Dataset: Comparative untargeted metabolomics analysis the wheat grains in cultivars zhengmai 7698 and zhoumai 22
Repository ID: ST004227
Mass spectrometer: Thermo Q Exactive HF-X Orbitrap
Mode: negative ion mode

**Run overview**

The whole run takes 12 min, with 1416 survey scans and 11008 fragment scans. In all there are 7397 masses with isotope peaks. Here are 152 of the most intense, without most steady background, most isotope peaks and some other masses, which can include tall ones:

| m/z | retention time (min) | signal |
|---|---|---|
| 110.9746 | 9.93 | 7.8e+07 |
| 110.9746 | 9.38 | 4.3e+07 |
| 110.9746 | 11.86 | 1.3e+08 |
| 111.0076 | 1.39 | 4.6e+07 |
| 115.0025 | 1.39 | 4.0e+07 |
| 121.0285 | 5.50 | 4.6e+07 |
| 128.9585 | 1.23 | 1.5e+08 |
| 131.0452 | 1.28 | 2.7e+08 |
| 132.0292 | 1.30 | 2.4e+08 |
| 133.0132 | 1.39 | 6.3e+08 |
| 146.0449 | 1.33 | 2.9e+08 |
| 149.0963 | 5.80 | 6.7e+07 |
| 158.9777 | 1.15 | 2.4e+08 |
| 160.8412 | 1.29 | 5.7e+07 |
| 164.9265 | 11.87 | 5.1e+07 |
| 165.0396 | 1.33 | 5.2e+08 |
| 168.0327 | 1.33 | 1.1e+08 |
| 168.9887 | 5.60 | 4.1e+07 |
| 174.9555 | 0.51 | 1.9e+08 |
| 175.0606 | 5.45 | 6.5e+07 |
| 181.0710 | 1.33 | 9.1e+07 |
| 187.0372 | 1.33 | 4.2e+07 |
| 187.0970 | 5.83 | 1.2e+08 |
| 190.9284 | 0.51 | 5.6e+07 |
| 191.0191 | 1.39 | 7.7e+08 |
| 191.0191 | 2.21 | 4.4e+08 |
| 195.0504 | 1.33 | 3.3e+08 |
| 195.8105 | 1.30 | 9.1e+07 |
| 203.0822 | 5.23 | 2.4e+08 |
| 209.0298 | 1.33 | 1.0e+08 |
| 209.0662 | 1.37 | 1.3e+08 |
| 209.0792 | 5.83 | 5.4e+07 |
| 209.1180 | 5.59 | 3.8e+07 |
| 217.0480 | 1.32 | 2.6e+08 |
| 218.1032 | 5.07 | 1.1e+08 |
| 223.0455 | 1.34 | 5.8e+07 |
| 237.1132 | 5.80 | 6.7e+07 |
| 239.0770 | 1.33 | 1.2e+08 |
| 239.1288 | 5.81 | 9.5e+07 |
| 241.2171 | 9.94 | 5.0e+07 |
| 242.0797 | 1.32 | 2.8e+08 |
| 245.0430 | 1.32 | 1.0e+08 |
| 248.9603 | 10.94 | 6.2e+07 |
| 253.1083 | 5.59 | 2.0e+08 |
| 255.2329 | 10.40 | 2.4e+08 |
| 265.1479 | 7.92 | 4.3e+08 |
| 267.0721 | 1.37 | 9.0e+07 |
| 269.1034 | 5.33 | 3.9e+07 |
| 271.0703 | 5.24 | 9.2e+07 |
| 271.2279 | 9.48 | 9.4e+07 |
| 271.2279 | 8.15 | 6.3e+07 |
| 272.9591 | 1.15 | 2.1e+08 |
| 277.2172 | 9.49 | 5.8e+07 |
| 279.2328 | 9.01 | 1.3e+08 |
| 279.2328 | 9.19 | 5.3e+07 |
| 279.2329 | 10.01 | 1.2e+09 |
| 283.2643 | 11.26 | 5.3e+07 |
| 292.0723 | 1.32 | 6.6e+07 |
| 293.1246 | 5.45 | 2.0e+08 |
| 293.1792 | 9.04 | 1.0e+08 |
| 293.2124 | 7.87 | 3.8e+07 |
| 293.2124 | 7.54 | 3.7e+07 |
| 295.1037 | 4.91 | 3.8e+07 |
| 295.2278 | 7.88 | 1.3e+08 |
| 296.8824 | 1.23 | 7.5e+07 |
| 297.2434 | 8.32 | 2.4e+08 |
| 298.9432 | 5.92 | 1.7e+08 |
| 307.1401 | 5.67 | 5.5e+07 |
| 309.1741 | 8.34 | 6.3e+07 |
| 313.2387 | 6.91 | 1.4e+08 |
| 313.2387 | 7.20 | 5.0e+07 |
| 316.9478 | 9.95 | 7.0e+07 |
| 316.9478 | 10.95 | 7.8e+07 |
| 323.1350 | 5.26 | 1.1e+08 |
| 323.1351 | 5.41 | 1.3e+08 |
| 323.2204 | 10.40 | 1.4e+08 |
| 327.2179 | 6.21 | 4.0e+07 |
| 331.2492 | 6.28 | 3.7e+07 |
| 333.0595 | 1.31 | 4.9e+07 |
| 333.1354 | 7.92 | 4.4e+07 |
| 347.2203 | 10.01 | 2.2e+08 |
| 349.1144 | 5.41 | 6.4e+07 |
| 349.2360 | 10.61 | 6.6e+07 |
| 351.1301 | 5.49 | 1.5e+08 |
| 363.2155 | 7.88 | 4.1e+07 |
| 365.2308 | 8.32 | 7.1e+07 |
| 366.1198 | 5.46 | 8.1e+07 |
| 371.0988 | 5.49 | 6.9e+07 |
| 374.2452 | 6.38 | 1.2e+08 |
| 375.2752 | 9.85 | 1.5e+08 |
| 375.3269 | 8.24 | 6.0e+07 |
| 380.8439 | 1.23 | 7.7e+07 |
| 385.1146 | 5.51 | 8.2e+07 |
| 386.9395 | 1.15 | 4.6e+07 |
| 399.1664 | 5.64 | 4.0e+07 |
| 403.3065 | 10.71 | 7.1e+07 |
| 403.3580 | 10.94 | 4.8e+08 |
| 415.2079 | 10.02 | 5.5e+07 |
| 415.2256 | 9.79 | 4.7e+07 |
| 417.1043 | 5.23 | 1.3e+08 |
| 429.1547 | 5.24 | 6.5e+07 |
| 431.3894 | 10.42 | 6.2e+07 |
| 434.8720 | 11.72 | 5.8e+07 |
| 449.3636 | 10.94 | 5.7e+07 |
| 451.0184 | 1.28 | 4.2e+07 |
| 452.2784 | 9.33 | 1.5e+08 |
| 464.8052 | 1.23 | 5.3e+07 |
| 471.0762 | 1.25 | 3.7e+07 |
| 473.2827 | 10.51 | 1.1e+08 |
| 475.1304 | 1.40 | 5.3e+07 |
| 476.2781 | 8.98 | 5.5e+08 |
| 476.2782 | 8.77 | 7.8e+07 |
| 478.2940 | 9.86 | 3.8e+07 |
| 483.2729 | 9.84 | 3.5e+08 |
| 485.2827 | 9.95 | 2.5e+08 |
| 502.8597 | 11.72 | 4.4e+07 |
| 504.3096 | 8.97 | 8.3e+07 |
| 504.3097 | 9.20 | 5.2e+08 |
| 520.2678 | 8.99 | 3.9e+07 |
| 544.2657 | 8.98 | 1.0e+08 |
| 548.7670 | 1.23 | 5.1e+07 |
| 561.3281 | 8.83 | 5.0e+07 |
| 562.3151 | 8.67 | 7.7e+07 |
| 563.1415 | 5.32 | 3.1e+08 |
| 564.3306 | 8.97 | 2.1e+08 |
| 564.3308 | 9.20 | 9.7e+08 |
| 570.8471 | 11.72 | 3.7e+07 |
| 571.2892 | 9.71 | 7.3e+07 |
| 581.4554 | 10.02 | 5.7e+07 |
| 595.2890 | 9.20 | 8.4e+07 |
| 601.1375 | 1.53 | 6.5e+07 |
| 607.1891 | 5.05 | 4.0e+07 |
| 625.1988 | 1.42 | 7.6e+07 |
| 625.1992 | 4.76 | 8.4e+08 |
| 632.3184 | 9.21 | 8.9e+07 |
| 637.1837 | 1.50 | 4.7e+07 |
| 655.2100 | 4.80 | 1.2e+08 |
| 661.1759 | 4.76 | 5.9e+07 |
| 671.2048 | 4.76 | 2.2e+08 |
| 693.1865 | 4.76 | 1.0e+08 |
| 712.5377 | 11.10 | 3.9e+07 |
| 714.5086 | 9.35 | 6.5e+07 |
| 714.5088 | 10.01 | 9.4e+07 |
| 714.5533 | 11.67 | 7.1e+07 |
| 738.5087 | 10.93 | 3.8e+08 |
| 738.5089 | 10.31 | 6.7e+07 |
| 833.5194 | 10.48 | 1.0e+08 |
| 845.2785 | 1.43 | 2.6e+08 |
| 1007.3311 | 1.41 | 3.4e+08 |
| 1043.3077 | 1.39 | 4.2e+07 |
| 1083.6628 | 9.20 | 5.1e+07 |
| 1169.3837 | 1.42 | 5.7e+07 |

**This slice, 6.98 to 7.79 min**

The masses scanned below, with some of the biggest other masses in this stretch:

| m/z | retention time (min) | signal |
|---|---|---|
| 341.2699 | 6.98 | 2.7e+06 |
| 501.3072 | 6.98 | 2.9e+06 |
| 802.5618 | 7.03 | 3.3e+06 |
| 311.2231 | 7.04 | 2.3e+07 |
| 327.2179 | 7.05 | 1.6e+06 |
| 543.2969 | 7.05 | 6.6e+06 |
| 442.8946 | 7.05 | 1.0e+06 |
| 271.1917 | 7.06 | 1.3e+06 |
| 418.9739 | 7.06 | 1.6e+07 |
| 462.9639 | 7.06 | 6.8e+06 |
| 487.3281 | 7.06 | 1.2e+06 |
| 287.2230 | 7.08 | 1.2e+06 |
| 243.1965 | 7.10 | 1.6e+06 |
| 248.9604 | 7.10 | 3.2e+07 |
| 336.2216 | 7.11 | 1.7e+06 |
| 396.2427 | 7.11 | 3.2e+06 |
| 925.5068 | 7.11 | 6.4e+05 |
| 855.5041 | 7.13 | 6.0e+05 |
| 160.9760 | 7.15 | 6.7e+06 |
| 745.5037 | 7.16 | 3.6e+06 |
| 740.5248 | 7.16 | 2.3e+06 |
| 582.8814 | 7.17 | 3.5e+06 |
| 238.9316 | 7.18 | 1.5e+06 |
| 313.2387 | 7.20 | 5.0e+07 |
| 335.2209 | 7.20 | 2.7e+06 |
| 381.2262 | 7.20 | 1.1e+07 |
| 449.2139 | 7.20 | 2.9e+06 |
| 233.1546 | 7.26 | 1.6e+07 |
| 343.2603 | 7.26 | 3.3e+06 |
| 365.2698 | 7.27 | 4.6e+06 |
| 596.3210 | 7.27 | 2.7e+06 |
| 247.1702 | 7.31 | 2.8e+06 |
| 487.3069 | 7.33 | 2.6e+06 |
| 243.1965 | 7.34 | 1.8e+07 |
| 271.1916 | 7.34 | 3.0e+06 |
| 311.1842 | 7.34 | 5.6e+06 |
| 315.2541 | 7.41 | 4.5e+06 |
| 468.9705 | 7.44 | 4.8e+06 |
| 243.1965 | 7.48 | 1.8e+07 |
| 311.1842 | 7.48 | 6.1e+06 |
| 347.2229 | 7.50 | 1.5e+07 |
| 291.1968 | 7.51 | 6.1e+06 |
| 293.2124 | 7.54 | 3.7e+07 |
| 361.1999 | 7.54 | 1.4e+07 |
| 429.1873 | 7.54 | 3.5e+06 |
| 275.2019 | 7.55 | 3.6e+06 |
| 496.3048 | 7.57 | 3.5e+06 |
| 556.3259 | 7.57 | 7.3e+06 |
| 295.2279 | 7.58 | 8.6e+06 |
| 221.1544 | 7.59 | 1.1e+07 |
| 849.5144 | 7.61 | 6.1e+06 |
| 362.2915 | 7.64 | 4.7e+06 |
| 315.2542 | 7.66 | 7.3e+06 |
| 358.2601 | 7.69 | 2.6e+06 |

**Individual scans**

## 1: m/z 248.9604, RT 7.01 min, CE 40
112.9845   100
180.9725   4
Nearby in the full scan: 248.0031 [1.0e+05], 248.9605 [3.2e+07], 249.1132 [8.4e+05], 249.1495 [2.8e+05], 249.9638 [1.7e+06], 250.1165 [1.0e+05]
Reads as salt cluster ion (C4O4F6Na-).

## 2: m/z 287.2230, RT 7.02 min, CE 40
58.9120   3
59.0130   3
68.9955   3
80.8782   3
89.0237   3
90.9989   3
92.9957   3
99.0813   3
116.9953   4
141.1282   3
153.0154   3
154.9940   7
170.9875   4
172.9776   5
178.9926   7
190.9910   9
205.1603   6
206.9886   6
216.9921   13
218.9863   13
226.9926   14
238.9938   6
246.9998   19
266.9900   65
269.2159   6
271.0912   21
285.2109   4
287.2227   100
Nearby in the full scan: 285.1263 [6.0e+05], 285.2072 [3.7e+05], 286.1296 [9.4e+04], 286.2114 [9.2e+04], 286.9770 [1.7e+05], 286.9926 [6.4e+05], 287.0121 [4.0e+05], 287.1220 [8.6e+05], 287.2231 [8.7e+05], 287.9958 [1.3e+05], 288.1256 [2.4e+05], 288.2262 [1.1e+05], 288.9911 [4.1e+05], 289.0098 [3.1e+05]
Unassigned. The spectrum may be mixed.

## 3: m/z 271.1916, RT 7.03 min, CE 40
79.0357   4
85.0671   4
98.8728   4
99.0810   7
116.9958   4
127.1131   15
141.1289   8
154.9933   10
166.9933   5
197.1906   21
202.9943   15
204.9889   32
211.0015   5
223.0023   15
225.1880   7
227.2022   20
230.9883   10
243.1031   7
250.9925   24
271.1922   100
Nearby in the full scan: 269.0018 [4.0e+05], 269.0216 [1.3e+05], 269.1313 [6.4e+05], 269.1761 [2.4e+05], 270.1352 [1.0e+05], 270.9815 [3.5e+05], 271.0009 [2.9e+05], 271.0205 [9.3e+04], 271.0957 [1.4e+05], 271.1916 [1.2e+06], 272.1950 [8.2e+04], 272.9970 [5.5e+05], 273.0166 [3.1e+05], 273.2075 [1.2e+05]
Precursor loses C2H2O3 to 197.1906.

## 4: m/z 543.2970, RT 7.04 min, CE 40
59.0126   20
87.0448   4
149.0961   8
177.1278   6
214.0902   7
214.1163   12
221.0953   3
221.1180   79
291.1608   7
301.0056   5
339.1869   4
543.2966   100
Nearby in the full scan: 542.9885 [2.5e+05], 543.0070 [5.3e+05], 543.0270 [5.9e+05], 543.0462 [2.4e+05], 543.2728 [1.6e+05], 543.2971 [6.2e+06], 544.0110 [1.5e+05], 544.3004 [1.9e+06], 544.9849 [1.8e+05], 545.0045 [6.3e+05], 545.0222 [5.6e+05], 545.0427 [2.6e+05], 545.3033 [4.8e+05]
Unassigned.

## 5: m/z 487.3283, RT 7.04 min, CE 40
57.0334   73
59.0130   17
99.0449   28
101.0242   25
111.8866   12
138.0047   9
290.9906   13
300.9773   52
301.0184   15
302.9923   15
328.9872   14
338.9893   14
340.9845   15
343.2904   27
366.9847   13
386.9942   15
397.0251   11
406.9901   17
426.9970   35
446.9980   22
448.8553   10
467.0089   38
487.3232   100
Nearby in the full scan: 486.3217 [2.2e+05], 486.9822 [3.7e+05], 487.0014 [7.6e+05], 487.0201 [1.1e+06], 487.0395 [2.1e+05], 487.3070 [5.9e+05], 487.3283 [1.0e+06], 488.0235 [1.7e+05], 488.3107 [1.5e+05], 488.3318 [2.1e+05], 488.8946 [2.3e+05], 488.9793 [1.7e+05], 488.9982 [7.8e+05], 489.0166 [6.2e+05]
Tentative composition C26H47O8-. Much of the strong signal is not assigned to this ion. The spectrum may be mixed.

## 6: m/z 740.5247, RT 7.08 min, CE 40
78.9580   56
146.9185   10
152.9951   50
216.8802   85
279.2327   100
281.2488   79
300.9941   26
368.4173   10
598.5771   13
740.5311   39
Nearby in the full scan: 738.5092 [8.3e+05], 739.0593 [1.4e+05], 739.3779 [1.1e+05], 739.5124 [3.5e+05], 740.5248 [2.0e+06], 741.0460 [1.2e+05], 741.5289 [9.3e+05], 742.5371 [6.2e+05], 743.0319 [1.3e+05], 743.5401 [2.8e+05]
Composition C41H75NO8P-; not identified further.

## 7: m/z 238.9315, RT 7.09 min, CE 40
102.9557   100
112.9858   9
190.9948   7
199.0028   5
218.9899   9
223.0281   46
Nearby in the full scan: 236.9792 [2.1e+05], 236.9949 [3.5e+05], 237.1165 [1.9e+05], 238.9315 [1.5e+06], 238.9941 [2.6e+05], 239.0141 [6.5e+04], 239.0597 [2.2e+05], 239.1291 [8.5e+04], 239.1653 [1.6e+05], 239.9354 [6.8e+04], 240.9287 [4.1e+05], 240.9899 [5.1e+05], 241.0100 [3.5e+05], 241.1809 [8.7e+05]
Reads as salt cluster ion (C3H3O6ClNa3-).

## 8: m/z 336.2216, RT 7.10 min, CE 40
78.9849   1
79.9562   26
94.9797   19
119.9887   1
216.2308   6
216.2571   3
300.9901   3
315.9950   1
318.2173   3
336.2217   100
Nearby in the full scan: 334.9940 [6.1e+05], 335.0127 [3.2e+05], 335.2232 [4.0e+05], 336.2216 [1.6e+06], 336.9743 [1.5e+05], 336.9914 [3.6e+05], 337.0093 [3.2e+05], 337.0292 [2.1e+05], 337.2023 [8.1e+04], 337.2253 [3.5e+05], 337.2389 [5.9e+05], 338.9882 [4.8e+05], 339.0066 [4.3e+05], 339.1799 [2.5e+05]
Candidate ion formulas, none certain: C16H34NO4S- 0.63. Top candidate: [M-H]- of C16H35NO4S. Assuming C16H34NO4S-: fragments: 216.2308 C13H30NO-, 94.9797 CH3O3S-, 78.9849 CH3O2S-.

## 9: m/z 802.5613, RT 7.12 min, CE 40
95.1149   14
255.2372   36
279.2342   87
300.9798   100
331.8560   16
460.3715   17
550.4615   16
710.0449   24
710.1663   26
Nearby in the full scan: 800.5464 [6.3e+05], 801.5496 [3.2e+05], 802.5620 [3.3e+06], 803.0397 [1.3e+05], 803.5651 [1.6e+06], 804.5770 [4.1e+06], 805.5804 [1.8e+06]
Composition C43H81NO10P-; not identified further.

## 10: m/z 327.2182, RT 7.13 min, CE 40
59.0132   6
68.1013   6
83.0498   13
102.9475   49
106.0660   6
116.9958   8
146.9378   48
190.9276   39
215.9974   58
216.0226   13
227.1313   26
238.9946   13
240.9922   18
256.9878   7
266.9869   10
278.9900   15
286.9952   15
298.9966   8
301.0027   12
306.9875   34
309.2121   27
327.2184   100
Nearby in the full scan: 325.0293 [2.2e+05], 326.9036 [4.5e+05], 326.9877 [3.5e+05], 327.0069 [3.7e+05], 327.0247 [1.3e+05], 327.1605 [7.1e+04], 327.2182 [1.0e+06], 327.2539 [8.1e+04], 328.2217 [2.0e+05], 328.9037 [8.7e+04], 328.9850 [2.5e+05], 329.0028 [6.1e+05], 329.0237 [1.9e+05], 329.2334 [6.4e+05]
No confident match or formula. The spectrum may be mixed.

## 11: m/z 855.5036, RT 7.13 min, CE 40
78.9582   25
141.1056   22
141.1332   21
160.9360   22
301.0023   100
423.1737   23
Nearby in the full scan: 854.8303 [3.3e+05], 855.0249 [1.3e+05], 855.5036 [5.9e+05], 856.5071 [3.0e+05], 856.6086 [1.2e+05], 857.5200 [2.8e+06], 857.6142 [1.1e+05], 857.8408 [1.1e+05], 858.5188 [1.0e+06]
Tentative composition C45H76O13P-.

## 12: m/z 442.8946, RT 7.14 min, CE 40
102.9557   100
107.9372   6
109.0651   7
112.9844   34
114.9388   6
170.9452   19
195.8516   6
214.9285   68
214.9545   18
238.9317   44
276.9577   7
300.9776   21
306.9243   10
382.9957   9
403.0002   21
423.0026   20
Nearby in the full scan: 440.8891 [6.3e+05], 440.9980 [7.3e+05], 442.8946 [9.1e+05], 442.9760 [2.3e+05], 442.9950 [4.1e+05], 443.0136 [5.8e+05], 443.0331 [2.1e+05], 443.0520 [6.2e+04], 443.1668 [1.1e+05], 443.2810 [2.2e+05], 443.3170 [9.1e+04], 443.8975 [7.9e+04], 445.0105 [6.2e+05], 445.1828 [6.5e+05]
Likely inorganic or metal-containing ion. The spectrum may be mixed.

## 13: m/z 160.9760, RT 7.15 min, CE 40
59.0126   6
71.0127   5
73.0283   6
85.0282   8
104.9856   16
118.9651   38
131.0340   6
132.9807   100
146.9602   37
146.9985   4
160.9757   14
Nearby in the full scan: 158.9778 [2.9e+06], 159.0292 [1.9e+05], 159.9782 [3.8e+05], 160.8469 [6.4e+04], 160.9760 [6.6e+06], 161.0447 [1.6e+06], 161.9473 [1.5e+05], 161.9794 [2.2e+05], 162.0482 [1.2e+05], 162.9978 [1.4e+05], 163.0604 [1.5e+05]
Precursor loses CO to 132.9807, C2H2O to 118.9651.

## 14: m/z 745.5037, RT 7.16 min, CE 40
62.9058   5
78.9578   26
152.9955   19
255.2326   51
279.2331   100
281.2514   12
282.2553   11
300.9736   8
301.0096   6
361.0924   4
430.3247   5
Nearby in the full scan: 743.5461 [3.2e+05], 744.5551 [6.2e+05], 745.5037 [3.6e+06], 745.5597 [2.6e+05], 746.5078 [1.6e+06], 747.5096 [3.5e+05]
Composition C40H74O10P-; not identified further.

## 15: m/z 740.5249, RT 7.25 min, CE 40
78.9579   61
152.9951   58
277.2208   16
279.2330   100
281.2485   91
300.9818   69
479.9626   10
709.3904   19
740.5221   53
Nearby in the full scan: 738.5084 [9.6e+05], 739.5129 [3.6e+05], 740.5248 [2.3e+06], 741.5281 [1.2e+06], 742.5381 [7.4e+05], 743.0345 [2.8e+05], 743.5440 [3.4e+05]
Composition C41H75NO8P-; not identified further.

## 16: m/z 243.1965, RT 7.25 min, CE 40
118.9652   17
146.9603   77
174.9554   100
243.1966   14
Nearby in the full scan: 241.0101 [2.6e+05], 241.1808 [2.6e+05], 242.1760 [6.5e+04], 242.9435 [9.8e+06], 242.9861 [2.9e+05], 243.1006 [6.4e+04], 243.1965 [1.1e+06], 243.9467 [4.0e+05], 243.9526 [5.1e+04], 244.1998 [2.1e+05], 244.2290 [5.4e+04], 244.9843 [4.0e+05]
Likely inorganic or metal-containing ion. The spectrum may be mixed.

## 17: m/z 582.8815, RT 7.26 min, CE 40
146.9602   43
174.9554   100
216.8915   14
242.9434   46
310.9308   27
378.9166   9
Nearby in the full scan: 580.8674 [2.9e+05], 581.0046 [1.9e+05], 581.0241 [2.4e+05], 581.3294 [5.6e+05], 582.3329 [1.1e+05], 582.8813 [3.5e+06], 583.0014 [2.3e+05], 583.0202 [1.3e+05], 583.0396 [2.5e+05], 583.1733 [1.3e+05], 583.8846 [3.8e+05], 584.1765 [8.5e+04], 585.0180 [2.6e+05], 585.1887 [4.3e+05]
Likely inorganic or metal-containing ion.

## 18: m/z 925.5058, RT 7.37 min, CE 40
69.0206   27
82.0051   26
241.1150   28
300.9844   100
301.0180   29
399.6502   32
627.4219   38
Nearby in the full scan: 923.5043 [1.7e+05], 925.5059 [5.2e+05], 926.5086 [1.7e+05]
Tentative composition C46H79NaO15P-. This ion alone may not settle the call.

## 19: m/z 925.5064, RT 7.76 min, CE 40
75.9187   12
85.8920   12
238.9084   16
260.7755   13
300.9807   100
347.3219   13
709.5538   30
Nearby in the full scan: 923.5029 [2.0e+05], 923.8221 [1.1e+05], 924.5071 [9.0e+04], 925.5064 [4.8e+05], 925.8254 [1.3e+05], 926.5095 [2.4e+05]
Tentative composition C46H79NaO15P-. This ion alone may not settle the call.

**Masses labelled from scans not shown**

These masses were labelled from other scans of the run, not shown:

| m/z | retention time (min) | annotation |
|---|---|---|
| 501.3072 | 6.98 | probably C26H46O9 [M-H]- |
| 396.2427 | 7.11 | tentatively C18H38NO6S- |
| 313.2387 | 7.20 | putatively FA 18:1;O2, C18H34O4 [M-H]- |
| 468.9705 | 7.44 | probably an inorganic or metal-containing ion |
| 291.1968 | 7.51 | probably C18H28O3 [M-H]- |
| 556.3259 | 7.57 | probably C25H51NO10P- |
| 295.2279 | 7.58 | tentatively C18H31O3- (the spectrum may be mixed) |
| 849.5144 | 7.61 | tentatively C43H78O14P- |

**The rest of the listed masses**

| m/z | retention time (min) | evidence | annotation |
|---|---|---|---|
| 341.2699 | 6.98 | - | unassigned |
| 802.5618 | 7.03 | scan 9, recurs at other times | probably C43H81NO10P- (perhaps background, or a peak's tail) |
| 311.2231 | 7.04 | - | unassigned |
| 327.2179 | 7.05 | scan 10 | unassigned |
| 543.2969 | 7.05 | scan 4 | unassigned |
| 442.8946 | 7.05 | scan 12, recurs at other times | probably an inorganic or metal-containing ion (perhaps background, or a peak's tail) |
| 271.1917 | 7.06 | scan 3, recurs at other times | unassigned (perhaps background, or a peak's tail) |
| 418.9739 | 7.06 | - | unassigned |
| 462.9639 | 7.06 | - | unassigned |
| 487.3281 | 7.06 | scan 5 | tentatively C26H47O8- (the spectrum may be mixed) |
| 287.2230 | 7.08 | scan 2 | unassigned |
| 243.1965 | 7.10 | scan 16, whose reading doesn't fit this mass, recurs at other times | unassigned (perhaps background, or a peak's tail) |
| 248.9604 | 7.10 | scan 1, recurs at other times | probably a salt cluster ion (perhaps background, or a peak's tail) |
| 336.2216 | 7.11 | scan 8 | unassigned |
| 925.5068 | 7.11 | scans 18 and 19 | tentatively C46H79NaO15P- |
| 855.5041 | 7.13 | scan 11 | tentatively C45H76O13P- |
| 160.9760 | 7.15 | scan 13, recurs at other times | unassigned (perhaps background, or a peak's tail) |
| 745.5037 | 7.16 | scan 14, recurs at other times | probably C40H74O10P- (perhaps background, or a peak's tail) |
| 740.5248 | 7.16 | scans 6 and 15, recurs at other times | probably C41H75NO8P- (perhaps background, or a peak's tail) |
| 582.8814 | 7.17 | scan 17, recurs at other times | probably an inorganic or metal-containing ion (perhaps background, or a peak's tail) |
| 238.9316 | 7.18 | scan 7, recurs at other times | probably a salt cluster ion (perhaps background, or a peak's tail) |
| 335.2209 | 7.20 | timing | probably [M+Na-2H]- of the molecule that gives 313.2387 (putatively FA 18:1;O2) |
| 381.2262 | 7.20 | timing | probably [M-H+HCOONa]- of the molecule that gives 313.2387 (putatively FA 18:1;O2) |
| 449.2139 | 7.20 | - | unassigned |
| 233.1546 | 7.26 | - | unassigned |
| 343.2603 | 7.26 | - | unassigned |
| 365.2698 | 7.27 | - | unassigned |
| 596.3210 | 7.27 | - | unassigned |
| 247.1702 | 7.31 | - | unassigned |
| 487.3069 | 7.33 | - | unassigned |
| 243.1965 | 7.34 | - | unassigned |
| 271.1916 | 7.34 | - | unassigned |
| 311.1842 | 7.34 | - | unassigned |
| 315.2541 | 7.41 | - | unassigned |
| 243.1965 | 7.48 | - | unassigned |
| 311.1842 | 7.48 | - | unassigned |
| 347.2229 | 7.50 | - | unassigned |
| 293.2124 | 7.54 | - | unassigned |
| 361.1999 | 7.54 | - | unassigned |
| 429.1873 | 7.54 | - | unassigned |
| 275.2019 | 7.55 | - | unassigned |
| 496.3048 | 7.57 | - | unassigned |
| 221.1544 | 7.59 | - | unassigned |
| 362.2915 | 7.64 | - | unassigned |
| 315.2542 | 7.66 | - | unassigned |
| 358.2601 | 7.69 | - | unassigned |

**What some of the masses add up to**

- At 7.20 min, 3 masses probably come from one molecule, putatively FA 18:1;O2 (C18H34O4): 313.2387 [M-H]-, 335.2209 [M+Na-2H]- and 381.2262 [M-H+HCOONa]-.